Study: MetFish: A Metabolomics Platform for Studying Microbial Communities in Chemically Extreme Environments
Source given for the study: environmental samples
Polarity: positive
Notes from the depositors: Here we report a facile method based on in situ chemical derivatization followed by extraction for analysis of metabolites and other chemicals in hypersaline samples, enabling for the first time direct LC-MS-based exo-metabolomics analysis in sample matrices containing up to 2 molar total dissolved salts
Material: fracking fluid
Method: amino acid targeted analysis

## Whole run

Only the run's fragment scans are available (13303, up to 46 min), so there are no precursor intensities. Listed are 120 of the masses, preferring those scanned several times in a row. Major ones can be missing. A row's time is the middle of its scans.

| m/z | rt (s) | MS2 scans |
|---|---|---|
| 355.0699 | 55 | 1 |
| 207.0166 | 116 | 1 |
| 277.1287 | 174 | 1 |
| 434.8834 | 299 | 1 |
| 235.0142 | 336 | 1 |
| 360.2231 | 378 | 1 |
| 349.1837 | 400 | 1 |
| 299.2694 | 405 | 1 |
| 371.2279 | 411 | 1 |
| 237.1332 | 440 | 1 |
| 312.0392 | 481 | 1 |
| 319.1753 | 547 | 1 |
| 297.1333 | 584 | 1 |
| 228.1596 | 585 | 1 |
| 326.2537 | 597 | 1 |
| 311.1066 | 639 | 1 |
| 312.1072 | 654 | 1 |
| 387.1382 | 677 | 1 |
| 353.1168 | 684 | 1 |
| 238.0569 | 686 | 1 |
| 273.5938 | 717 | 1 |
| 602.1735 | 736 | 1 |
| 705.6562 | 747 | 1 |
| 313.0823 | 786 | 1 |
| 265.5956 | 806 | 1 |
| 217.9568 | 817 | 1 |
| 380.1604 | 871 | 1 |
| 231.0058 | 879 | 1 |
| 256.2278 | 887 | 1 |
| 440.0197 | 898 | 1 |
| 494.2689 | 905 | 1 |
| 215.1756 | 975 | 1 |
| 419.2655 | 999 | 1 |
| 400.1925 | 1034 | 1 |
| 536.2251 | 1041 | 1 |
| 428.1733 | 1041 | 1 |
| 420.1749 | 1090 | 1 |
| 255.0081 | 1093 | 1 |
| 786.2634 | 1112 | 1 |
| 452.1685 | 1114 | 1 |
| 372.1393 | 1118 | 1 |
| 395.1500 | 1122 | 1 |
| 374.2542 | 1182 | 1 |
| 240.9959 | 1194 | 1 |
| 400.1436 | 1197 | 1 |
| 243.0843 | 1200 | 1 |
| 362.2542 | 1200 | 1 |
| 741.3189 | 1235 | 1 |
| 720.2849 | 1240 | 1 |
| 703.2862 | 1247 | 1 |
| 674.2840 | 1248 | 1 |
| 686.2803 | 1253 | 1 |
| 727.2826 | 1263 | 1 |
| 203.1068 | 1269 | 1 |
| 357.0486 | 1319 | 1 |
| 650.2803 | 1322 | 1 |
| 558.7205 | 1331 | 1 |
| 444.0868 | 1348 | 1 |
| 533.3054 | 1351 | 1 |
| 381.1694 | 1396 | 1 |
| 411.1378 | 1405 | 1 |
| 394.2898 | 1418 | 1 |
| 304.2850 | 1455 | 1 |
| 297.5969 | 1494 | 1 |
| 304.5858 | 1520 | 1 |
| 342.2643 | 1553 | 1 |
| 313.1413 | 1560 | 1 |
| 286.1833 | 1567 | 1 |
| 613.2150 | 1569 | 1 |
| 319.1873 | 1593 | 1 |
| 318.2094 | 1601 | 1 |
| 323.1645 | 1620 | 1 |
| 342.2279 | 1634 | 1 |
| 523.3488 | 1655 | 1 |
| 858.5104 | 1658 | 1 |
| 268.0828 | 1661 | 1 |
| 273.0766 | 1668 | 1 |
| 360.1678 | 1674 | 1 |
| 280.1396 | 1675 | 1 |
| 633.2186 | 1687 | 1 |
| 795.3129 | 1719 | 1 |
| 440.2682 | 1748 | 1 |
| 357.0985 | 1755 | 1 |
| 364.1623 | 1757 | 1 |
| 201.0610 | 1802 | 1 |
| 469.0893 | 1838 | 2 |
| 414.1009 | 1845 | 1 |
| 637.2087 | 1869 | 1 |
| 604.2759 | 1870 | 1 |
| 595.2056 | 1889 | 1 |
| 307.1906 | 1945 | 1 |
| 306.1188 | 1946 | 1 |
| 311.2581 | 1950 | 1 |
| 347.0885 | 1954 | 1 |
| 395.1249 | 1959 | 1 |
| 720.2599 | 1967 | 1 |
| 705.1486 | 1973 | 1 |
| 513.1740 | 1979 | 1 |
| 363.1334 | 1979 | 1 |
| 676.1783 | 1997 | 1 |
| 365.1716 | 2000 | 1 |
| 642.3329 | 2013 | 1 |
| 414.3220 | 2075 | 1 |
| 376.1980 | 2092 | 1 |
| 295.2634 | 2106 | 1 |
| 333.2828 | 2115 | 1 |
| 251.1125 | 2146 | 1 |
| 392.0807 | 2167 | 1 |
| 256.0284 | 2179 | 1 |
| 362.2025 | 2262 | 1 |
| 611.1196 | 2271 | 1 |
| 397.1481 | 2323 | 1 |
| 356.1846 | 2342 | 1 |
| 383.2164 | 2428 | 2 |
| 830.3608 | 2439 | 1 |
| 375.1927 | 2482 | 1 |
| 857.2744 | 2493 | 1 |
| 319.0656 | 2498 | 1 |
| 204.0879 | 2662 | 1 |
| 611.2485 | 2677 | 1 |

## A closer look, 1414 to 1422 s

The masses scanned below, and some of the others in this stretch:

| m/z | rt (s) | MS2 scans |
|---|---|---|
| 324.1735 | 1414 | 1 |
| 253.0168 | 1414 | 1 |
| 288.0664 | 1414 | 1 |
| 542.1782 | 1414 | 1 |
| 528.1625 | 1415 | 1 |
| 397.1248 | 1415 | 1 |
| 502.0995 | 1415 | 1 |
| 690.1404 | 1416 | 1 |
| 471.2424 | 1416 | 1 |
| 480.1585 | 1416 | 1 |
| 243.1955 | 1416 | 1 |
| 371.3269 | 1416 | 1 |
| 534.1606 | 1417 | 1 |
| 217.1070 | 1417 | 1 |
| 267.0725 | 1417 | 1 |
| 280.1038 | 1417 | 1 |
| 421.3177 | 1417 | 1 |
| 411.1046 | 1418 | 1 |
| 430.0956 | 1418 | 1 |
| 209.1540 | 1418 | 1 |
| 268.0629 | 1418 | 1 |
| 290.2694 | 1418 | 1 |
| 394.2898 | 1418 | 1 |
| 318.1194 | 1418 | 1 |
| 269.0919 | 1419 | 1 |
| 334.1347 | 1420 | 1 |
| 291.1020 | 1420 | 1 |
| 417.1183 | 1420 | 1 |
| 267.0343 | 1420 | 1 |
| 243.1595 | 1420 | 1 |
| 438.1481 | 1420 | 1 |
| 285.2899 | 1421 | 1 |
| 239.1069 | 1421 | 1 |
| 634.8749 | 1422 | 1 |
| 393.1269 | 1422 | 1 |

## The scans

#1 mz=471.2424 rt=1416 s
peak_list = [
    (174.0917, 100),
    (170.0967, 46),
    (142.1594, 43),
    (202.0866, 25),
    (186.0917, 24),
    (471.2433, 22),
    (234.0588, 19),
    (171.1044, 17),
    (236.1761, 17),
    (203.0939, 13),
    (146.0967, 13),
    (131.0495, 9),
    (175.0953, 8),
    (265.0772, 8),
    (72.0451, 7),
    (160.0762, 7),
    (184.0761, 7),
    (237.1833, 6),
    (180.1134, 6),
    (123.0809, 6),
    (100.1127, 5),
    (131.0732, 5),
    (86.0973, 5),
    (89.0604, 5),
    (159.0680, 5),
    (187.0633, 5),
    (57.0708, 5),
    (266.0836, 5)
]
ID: Fragments with one fitting formula: 146.0967 C10H12N+, 142.1594 C9H20N+, 123.0809 C8H11O+, 100.1127 C6H14N+, 89.0604 C4H9O2+, 86.0973 C5H12N+, 72.0451 C3H6NO+.

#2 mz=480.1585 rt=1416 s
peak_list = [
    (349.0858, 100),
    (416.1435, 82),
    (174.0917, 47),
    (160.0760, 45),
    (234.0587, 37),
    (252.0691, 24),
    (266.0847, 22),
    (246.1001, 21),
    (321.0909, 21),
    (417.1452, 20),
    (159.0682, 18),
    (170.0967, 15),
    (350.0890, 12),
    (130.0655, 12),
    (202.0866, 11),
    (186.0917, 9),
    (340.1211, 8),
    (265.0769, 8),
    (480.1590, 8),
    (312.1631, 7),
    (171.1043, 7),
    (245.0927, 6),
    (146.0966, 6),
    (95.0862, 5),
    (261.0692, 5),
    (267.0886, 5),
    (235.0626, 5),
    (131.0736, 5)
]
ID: Losses from the precursor: CH2O2 + H2O to 416.1435. Fragments with one fitting formula: 146.0966 C10H12N+, 130.0655 C9H8N+, 95.0862 C7H11+.

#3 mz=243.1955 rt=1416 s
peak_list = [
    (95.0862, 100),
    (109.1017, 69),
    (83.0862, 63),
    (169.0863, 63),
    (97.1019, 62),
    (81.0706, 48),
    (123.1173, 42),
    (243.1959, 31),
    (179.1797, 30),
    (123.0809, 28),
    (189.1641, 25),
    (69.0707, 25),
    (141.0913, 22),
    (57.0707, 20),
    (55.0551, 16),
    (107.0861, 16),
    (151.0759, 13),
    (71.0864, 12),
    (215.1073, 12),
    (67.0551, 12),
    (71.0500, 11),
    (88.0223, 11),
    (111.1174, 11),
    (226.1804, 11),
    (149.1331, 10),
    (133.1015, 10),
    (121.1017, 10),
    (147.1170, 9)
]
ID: C14H27O3+; most likely C14H26O3 as [M+H]+. No structure assigned.
Peak assignments:
m/z 55.0551 C4H7+
m/z 57.0707 C4H9+
m/z 67.0551 C5H7+
m/z 69.0707 C5H9+
m/z 71.0500 C4H7O+
m/z 71.0864 C5H11+
m/z 81.0706 C6H9+
m/z 83.0862 C6H11+
m/z 95.0862 C7H11+
m/z 97.1019 C7H13+
m/z 107.0861 C8H11+
m/z 109.1017 C8H13+
m/z 111.1174 C8H15+
m/z 121.1017 C9H13+
m/z 123.0809 C8H11O+
m/z 123.1173 C9H15+
m/z 133.1015 C10H13+
m/z 141.0913 C8H13O2+
m/z 147.1170 C11H15+
m/z 149.1331 C11H17+
m/z 179.1797 C13H23+
m/z 189.1641 C14H21+
m/z 243.1959 precursor

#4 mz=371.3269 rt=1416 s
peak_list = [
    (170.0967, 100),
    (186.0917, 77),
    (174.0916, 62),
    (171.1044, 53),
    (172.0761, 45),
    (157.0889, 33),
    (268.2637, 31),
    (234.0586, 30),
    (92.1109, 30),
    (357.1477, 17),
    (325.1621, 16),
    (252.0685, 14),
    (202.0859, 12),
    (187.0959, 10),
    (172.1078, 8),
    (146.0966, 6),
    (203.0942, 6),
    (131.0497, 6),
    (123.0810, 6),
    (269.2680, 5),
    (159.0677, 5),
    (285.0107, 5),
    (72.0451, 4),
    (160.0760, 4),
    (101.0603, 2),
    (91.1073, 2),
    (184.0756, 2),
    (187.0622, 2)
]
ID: Candidate ion formulas, none certain: C21H43N2O3+, score 0.57. Under C21H43N2O3+: peaks explained: 146.0966 C10H12N+, 131.0497 C9H7O+, 123.0810 C8H11O+, 72.0451 C3H6NO+.

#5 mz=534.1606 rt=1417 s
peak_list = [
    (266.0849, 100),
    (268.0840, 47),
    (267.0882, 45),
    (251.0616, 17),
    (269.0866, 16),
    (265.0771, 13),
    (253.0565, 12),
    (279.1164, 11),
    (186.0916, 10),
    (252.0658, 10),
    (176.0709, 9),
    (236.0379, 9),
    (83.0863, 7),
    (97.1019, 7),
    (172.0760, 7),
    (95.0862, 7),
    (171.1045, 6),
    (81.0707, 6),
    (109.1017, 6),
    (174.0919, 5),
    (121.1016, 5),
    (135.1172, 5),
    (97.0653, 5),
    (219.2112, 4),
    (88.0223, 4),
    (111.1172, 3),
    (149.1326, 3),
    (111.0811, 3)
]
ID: Fragments with one fitting formula: 109.1017 C8H13+, 97.1019 C7H13+, 95.0862 C7H11+, 83.0863 C6H11+, 81.0707 C6H9+.

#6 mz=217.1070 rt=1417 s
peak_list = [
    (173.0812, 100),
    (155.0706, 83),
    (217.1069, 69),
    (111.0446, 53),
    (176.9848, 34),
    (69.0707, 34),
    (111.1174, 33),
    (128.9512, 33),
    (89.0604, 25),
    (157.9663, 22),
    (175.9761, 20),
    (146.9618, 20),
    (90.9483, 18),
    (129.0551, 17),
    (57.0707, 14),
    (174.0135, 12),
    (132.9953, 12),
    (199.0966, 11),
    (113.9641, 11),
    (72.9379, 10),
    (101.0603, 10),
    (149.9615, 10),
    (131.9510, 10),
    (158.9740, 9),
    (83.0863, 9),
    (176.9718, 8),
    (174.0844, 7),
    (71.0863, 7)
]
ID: [M+H]+ of C10H16O5; a weak lead is Lactone G (AA-DEG), O=C1CCCCC(=O)OCCOCCO1 or something close to it.
Ranked candidates:
Lactone G (AA-DEG), O=C1CCCCC(=O)OCCOCCO1 as [M+H]+: 0.20
bis(2-hydroxyethyl) hexanedioate, O=C(CCCCC(=O)OCCO)OCCO as [M+H-H2O]+: 0.05
not listed: 0.75
Peak assignments:
m/z 57.0707 C4H9+
m/z 69.0707 C5H9+
m/z 71.0863 C5H11+
m/z 83.0863 C6H11+
m/z 89.0604 C4H9O2+
m/z 101.0603 C5H9O2+
m/z 111.0446 C6H7O2+
m/z 111.1174 C8H15+
m/z 129.0551 C6H9O3+
m/z 155.0706 C8H11O3+
m/z 173.0812 C8H13O4+
m/z 199.0966 C10H15O4+
m/z 217.1069 precursor

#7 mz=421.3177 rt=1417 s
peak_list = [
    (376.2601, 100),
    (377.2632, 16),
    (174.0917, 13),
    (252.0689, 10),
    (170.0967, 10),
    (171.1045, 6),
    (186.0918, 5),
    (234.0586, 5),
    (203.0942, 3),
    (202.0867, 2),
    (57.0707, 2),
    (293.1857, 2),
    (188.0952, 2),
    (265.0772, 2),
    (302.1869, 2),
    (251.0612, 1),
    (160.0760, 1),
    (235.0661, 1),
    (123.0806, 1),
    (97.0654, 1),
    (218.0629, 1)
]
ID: Losses from the precursor: C2H7N to 376.2601. Candidate ion formulas, none certain: C23H41N4O3+, score 0.25.

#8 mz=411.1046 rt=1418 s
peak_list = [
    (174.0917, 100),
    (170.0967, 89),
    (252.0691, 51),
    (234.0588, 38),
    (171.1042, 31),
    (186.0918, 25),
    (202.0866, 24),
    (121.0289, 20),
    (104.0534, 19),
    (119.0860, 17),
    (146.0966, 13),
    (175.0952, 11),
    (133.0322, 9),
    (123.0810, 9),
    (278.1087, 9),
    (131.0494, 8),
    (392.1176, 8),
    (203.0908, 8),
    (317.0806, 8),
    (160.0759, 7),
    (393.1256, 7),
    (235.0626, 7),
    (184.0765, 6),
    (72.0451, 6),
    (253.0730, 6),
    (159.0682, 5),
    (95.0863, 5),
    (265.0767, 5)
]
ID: Fragments with one fitting formula: 146.0966 C10H12N+, 123.0810 C8H11O+, 119.0860 C9H11+, 95.0863 C7H11+, 72.0451 C3H6NO+.

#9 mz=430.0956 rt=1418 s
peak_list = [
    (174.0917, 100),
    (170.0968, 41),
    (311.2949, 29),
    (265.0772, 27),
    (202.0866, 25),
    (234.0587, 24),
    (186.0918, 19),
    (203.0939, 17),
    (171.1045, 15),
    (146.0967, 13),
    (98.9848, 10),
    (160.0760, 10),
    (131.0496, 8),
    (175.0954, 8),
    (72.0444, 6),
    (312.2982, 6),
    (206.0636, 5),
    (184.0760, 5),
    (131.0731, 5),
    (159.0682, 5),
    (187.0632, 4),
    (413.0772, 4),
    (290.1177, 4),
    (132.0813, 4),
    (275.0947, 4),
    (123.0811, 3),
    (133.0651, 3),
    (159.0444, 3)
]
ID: Fragments with one fitting formula: 146.0967 C10H12N+, 72.0444 C3H6NO+.

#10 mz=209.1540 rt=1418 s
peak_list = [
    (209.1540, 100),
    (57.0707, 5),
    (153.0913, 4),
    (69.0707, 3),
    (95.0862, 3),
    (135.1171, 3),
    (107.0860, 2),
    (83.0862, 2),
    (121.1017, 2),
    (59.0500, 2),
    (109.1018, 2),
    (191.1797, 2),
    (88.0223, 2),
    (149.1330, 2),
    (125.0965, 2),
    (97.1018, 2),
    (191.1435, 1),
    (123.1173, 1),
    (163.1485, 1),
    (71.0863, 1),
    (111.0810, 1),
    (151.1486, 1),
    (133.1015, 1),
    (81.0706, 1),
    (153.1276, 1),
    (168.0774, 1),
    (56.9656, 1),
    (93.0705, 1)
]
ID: The ion is C13H21O2+.
Peak assignments:
m/z 57.0707 C4H9+
m/z 59.0500 C3H7O+
m/z 69.0707 C5H9+
m/z 71.0863 C5H11+
m/z 81.0706 C6H9+
m/z 83.0862 C6H11+
m/z 93.0705 C7H9+
m/z 95.0862 C7H11+
m/z 97.1018 C7H13+
m/z 107.0860 C8H11+
m/z 109.1018 C8H13+
m/z 111.0810 C7H11O+
m/z 121.1017 C9H13+
m/z 123.1173 C9H15+
m/z 125.0965 C8H13O+
m/z 133.1015 C10H13+
m/z 135.1171 C10H15+
m/z 149.1330 C11H17+
m/z 151.1486 C11H19+
m/z 153.0913 C9H13O2+
m/z 153.1276 C10H17O+
m/z 163.1485 C12H19+
m/z 191.1435 C13H19O+
m/z 209.1540 precursor

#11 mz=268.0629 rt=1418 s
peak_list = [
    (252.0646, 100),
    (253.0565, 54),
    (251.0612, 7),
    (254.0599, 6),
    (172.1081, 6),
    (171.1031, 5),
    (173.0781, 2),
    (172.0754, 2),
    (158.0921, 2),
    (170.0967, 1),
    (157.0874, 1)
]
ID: Ion formula probably C12H14NO4S+. A better scan would help confirm this.

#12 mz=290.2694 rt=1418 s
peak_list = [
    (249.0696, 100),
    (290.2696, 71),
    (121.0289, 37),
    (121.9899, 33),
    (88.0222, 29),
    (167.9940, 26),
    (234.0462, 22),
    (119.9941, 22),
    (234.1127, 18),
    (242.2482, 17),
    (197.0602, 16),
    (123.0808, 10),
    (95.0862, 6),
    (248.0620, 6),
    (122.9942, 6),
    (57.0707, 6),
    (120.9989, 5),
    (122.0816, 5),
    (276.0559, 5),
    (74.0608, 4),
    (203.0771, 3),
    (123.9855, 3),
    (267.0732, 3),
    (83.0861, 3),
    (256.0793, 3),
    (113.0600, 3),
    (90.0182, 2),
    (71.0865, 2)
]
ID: Fragments with one fitting formula: 122.0816 C4H12NO3+, 57.0707 C4H9+.

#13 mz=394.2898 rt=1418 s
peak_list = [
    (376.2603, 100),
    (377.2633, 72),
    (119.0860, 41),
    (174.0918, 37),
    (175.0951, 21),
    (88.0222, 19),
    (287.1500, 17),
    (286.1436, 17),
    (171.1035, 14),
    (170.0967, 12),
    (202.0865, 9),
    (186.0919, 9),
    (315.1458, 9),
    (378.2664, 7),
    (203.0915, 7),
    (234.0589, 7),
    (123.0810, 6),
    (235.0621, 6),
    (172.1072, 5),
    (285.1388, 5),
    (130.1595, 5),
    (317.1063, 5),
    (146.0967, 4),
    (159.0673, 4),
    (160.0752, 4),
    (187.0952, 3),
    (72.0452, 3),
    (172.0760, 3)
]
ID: Fragments with one fitting formula: 123.0810 C8H11O+, 119.0860 C9H11+.

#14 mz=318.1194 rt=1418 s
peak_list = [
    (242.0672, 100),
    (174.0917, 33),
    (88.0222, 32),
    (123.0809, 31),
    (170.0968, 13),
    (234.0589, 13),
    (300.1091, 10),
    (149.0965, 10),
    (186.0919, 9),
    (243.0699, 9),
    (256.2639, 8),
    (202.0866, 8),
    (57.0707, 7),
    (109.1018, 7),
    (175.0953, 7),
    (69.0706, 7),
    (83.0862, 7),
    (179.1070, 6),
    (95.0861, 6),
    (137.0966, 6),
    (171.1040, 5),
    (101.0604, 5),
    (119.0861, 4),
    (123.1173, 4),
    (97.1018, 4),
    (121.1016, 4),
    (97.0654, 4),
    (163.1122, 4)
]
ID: Losses from the precursor: H2O to 300.1091. Fragments with one fitting formula: 123.0809 C8H11O+, 109.1018 C8H13+, 101.0604 C5H9O2+, 95.0861 C7H11+, 83.0862 C6H11+, 69.0706 C5H9+, 57.0707 C4H9+.

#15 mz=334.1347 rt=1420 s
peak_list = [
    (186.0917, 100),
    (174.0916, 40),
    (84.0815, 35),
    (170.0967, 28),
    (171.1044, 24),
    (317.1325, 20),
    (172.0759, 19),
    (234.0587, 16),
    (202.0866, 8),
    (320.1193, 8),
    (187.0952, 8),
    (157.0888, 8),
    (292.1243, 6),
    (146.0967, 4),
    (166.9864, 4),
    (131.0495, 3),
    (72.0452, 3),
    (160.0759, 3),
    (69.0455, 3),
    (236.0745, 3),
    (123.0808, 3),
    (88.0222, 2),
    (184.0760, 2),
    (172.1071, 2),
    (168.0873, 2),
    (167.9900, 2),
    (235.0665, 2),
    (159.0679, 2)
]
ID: Probably not a sample metabolite as such: calcium adduct ion, CaC11H26N4O3S+.

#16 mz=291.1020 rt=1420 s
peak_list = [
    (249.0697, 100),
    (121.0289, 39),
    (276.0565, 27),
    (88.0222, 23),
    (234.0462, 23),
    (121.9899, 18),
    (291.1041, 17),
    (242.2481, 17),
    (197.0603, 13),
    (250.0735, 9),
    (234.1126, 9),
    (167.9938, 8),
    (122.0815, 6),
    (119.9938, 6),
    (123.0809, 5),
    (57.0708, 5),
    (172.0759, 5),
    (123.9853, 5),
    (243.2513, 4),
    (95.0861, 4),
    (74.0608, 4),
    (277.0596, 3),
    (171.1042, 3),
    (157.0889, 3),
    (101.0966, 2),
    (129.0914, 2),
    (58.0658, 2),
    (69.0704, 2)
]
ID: Losses from the precursor: C8H13NO5 to 88.0222. Fragments with one fitting formula: 123.0809 C8H11O+, 122.0815 C4H12NO3+, 57.0708 C4H9+.

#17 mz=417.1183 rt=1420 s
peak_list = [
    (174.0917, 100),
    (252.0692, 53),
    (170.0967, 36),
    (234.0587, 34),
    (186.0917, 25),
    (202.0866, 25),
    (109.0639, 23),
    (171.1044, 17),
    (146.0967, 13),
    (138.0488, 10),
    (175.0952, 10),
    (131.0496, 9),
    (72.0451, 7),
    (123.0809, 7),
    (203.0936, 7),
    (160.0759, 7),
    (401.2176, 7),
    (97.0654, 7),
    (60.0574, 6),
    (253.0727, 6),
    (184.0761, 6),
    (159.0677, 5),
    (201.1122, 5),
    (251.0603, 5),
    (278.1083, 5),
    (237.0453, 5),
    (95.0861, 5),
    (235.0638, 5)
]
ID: Fragments with one fitting formula: 146.0967 C10H12N+, 123.0809 C8H11O+, 97.0654 C6H9O+, 72.0451 C3H6NO+.

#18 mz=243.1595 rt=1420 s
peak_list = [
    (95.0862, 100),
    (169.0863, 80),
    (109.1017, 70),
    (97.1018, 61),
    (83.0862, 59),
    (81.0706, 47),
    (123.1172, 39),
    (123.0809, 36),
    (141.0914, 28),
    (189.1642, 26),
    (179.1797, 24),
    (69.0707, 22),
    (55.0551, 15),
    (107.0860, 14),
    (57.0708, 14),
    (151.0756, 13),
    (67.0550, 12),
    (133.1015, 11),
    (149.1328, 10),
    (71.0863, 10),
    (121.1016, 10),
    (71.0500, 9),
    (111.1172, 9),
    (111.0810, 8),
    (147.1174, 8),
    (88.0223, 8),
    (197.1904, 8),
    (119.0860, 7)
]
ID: The ion is C13H23O4+.
Peak assignments:
m/z 55.0551 C4H7+
m/z 57.0708 C4H9+
m/z 67.0550 C5H7+
m/z 69.0707 C5H9+
m/z 71.0500 C4H7O+
m/z 71.0863 C5H11+
m/z 81.0706 C6H9+
m/z 83.0862 C6H11+
m/z 95.0862 C7H11+
m/z 97.1018 C7H13+
m/z 107.0860 C8H11+
m/z 109.1017 C8H13+
m/z 111.0810 C7H11O+
m/z 111.1172 C8H15+
m/z 119.0860 C9H11+
m/z 121.1016 C9H13+
m/z 123.0809 C8H11O+
m/z 123.1172 C9H15+
m/z 133.1015 C10H13+
m/z 141.0914 C8H13O2+
m/z 147.1174 C11H15+
m/z 149.1328 C11H17+
m/z 169.0863 C9H13O3+

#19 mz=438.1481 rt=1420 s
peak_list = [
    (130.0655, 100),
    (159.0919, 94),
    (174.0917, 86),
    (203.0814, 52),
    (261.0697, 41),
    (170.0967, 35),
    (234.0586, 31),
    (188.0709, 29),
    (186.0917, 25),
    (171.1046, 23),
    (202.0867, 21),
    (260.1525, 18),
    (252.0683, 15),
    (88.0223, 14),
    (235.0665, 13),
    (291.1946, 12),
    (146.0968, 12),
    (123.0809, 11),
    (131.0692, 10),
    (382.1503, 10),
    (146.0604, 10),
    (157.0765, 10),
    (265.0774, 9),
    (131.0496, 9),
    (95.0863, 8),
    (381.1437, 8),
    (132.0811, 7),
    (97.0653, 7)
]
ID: [M+H]+ of C23H23N3O4S; best candidate, uncertain: CN(C)c1cccc2c(S(=O)(=O)NC(Cc3c[nH]c4ccccc34)C(=O)O)cccc12.
Ranked candidates for C23H23N3O4S [M+H]+:
CN(C)c1cccc2c(S(=O)(=O)NC(Cc3c[nH]c4ccccc34)C(=O)O)cccc12: 0.57
not listed: 0.43
Peak assignments:
m/z 88.0223 C3H6NS+
m/z 95.0863 C7H11+
m/z 97.0653 C6H9O+
m/z 123.0809 C8H11O+
m/z 130.0655 C9H8N+
m/z 131.0496 C9H7O+
m/z 132.0811 C9H10N+
m/z 146.0604 C9H8NO+
m/z 146.0968 C10H12N+
m/z 157.0765 C10H9N2+
m/z 159.0919 C10H11N2+
m/z 186.0917 C12H12NO+
m/z 188.0709 C11H10NO2+
m/z 202.0867 C12H12NO2+
m/z 234.0586 C12H12NO2S+
m/z 235.0665 C12H13NO2S+•
m/z 260.1525 C15H20N2O2+•
m/z 261.0697 C13H13N2O2S+
m/z 382.1503 C22H24NO3S+

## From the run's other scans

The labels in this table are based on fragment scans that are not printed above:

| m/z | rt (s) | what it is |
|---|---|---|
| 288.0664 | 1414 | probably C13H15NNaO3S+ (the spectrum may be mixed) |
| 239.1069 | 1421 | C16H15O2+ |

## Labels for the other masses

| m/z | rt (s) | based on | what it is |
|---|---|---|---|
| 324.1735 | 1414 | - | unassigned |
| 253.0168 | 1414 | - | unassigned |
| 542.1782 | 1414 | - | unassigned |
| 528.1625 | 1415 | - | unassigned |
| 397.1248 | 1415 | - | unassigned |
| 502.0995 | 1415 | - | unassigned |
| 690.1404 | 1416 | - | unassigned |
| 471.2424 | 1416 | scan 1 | unassigned |
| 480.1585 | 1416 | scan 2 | unassigned |
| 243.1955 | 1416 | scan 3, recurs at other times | probably C14H26O3 [M+H]+ (perhaps background, or a peak's tail) |
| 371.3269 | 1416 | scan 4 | unassigned |
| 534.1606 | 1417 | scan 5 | unassigned |
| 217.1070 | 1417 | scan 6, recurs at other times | tentatively Lactone G (AA-DEG) or an isomer, C10H16O5 [M+H]+, usually a lab contaminant (perhaps background, or a peak's tail) |
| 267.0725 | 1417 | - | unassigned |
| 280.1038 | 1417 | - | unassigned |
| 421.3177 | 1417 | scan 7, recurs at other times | unassigned (perhaps background, or a peak's tail) |
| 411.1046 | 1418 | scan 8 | unassigned |
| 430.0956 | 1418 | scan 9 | unassigned |
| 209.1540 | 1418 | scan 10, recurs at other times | C13H21O2+ (perhaps background, or a peak's tail) |
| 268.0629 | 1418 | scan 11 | tentatively C12H14NO4S+ |
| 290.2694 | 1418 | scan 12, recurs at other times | unassigned (perhaps background, or a peak's tail) |
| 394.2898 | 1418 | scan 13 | unassigned |
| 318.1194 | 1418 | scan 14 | unassigned |
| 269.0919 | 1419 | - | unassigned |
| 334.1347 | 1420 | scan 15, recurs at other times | probably a calcium adduct ion (perhaps background, or a peak's tail) |
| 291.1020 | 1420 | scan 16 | unassigned |
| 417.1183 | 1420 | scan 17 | unassigned |
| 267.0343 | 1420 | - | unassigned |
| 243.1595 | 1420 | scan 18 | C13H23O4+ |
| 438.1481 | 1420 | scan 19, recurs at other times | tentatively CN(C)c1cccc2c(S(=O)(=O)NC(Cc3c[nH]c4ccccc34)C(=O)O)cccc12, C23H23N3O4S [M+H]+ (perhaps background, or a peak's tail) |
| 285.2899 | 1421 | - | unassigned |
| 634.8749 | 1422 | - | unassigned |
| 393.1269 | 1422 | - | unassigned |